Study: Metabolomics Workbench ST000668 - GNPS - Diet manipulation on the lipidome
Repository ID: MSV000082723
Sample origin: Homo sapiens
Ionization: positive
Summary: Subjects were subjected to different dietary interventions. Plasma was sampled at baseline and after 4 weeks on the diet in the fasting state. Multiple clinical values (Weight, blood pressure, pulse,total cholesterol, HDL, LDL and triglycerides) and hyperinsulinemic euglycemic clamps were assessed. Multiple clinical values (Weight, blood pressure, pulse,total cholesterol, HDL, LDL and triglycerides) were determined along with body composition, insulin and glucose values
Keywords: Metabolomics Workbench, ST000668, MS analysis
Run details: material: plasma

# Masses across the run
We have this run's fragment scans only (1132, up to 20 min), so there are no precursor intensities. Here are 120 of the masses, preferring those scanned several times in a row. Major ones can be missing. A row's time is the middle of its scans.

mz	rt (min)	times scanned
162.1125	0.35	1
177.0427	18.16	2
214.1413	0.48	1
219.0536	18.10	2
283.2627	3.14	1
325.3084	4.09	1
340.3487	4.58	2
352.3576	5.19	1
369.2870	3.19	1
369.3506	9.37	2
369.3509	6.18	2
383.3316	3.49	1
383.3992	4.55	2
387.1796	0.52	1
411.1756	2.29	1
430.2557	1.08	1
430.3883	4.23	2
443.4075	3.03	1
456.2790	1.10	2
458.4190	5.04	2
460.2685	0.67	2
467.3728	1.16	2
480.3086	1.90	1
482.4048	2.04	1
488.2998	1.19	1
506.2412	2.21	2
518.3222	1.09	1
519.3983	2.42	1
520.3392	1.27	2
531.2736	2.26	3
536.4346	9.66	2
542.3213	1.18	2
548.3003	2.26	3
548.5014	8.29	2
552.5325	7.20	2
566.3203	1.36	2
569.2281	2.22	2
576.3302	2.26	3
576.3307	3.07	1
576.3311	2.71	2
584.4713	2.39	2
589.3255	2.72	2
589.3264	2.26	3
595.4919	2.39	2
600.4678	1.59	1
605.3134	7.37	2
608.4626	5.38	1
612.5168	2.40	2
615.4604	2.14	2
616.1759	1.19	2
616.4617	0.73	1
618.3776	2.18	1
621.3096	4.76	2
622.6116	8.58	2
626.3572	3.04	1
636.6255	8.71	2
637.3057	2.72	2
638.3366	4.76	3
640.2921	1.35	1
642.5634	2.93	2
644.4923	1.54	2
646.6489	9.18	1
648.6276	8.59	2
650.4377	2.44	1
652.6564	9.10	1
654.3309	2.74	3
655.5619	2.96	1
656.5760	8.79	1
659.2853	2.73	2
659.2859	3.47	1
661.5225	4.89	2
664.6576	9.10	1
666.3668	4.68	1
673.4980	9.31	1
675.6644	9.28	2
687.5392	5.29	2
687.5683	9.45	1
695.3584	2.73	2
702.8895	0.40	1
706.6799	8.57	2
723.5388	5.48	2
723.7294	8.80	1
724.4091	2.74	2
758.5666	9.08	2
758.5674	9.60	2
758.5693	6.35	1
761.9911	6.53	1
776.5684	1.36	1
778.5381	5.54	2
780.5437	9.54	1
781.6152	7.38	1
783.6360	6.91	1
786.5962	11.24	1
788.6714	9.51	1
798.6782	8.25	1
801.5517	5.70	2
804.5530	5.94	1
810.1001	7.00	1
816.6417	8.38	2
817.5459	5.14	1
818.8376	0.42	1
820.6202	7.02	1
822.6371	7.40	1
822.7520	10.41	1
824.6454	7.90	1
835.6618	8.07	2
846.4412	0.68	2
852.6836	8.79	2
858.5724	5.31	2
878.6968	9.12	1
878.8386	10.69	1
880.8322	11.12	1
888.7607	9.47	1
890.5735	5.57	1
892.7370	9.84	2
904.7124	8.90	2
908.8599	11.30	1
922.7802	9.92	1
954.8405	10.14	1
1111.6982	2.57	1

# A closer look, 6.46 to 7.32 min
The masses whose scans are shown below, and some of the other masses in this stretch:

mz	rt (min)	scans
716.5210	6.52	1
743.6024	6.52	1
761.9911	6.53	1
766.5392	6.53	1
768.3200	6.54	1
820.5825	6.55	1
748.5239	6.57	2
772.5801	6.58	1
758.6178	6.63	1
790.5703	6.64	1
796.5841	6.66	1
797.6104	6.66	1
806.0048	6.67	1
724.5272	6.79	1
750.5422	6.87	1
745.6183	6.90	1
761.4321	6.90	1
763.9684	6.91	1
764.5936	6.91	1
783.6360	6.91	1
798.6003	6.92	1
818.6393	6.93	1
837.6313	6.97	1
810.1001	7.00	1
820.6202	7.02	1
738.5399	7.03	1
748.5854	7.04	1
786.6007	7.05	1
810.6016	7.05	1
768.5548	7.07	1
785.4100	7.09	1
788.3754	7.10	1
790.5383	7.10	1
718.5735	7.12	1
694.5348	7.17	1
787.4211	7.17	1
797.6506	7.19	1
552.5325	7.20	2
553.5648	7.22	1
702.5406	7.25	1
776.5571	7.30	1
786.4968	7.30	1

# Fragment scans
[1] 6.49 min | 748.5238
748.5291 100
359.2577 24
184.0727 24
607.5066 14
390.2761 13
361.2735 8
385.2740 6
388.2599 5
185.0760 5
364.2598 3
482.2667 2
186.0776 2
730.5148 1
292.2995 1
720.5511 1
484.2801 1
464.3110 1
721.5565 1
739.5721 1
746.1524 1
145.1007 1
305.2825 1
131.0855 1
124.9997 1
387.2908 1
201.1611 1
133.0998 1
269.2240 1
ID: Ion formula C43H75NO7P+; adduct and structure open.
Assigned peaks:
  184.0727 C5H15NO4P+
  292.2995 C20H38N+
  359.2577 C23H35O3+
  361.2735 C23H37O3+
  364.2598 C18H39NO4P+
  385.2740 C25H37O3+
  388.2599 C20H39NO4P+
  482.2667 C25H41NO6P+
  730.5148 C43H73NO6P+ (H2O lost)
  748.5291 precursor

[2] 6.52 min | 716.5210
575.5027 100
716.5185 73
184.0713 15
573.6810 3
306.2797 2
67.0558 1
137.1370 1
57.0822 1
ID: Ion formula probably C39H75NO8P+. Class: Glycerophospholipids.
Assigned peaks:
  575.5027 C37H67O4+ (C2H8NO4P lost)
  716.5185 precursor

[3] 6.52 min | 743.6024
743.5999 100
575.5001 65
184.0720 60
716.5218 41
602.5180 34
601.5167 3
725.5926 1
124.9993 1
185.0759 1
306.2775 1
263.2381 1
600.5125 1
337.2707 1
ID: sphingomyelin; SM 37:2;O2; C42H83N2O6P; [M+H]+.
Assigned peaks:
  184.0720 C5H15NO4P+
  743.5999 precursor

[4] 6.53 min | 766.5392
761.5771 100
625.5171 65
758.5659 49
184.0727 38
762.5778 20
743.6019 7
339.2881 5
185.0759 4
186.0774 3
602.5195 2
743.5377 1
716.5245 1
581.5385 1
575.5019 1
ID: Ion formula C43H77NO8P+; adduct and structure open.

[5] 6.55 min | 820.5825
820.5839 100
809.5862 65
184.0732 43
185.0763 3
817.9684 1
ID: Ion formula probably C47H83NO8P+.

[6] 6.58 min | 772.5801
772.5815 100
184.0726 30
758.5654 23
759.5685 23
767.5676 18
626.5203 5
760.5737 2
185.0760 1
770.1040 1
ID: Ion formula probably C43H83NO8P+.
Assigned peaks:
  184.0726 C5H15NO4P+
  758.5654 C42H81NO8P+ (CH2 lost)
  772.5815 precursor

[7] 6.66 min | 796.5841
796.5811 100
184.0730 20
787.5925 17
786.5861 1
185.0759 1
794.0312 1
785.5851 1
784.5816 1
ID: Ion formula probably C45H83NO8P+.
Assigned peaks:
  184.0730 C5H15NO4P+
  796.5811 precursor

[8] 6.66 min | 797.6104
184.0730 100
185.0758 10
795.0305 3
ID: Ion formula probably C45H86N2O7P+.
Assigned peaks:
  184.0730 C5H15NO4P+

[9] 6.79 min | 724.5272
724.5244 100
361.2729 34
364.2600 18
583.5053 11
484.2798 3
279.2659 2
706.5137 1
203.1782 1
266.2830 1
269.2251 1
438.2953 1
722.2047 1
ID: Tentatively the lipid PE O-36:5 (C41H74NO7P, [M+H]+).
Assigned peaks:
  279.2659 C19H35O+
  361.2729 C23H37O3+
  364.2600 C18H39NO4P+
  484.2798 C25H43NO6P+
  583.5053 C39H67O3+ (C2H8NO4P lost)
  724.5244 precursor

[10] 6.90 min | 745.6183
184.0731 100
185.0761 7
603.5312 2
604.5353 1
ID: Probably SM 37:1;O2, C42H85N2O6P, as [M+H]+.
Assigned peaks:
  184.0731 C5H15NO4P+

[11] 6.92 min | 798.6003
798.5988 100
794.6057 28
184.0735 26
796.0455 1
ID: Ion formula probably C45H85NO8P+.

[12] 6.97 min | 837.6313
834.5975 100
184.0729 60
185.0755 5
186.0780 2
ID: Ion formula probably C44H90N2O10P+.

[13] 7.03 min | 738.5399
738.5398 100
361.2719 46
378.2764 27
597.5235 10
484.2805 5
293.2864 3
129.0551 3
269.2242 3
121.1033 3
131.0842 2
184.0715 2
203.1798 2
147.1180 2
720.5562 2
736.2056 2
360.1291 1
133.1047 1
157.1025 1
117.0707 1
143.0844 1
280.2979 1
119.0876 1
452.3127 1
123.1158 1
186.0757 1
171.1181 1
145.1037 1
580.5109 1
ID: Ion formula C42H77NO7P+; adduct and structure open. Class: Glycerophospholipids.
Assigned peaks:
  129.0551 C6H9O3+
  131.0842 C10H11+
  203.1798 C15H23+
  269.2242 C20H29+
  361.2719 C23H37O3+
  484.2805 C25H43NO6P+
  597.5235 C40H69O3+ (C2H8NO4P lost)
  738.5398 precursor

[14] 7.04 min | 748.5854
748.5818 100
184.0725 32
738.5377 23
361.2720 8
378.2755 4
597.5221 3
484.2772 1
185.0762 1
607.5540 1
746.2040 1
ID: Fragments are those of a phosphatidylcholine. Mass fits PC 33:0, C41H82NO8P, as [M+H]+.
Assigned peaks:
  184.0725 C5H15NO4P+
  361.2720 C23H37O3+
  378.2755 C19H41NO4P+
  597.5221 C40H69O3+
  748.5818 precursor

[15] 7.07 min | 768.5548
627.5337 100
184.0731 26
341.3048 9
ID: Ion formula C43H79NO8P+; adduct and structure open.
Assigned peaks:
  184.0731 C5H15NO4P+
  341.3048 C21H41O3+
  627.5337 C41H71O4+ (C2H8NO4P lost)

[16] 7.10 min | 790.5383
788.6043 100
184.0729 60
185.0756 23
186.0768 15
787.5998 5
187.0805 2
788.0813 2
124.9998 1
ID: Ion formula probably C43H78NNaO8P+. This ion alone may not settle the call.

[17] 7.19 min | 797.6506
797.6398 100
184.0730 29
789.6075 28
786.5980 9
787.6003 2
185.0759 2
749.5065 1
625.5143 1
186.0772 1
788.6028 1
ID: Ion formula C46H90N2O6P+; adduct and structure open.

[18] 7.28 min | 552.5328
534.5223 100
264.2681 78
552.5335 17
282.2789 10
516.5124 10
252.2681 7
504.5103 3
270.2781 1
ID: ceramide; Cer 18:1;O2/17:0; C35H69NO3; [M+H]+.
Assigned peaks:
  252.2681 C17H34N+
  264.2681 C18H34N+
  282.2789 C18H36NO+
  516.5124 C35H66NO+ (2 H2O lost)
  534.5223 C35H68NO2+ (H2O lost)
  552.5335 precursor

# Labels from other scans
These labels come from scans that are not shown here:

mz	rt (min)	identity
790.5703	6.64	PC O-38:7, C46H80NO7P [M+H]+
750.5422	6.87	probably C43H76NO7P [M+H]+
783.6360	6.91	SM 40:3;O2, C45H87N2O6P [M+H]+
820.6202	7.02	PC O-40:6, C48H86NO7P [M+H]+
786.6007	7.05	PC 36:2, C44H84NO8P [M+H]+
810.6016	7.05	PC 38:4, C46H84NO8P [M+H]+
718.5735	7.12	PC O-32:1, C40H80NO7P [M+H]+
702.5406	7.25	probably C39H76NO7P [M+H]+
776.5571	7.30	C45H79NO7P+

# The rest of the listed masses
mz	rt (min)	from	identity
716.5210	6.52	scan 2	tentatively C39H75NO8P+
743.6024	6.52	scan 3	SM 37:2;O2, C42H83N2O6P [M+H]+
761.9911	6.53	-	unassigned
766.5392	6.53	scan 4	probably C43H77NO8P+
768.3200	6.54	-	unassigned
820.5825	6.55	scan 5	tentatively C47H83NO8P+
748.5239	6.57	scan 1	C43H75NO7P+
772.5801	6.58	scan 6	tentatively C43H83NO8P+
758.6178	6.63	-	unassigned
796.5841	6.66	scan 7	tentatively C45H83NO8P+
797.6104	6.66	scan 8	tentatively C45H86N2O7P+
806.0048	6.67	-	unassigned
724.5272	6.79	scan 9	tentatively PE O-36:5, C41H74NO7P [M+H]+
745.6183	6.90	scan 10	likely SM 37:1;O2, C42H85N2O6P [M+H]+
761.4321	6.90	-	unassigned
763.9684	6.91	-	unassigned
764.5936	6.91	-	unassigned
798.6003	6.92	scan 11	tentatively C45H85NO8P+
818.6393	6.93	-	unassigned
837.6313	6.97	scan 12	tentatively C44H90N2O10P+
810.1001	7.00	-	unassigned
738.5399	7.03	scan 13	C42H77NO7P+
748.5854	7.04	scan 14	PC 33:0, C41H82NO8P [M+H]+
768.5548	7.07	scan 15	C43H79NO8P+
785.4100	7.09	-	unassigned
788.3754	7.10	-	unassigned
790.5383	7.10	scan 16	tentatively C43H78NNaO8P+
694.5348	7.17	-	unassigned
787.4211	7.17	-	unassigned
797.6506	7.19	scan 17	probably C46H90N2O6P+
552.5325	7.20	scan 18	Cer 18:1;O2/17:0, C35H69NO3 [M+H]+
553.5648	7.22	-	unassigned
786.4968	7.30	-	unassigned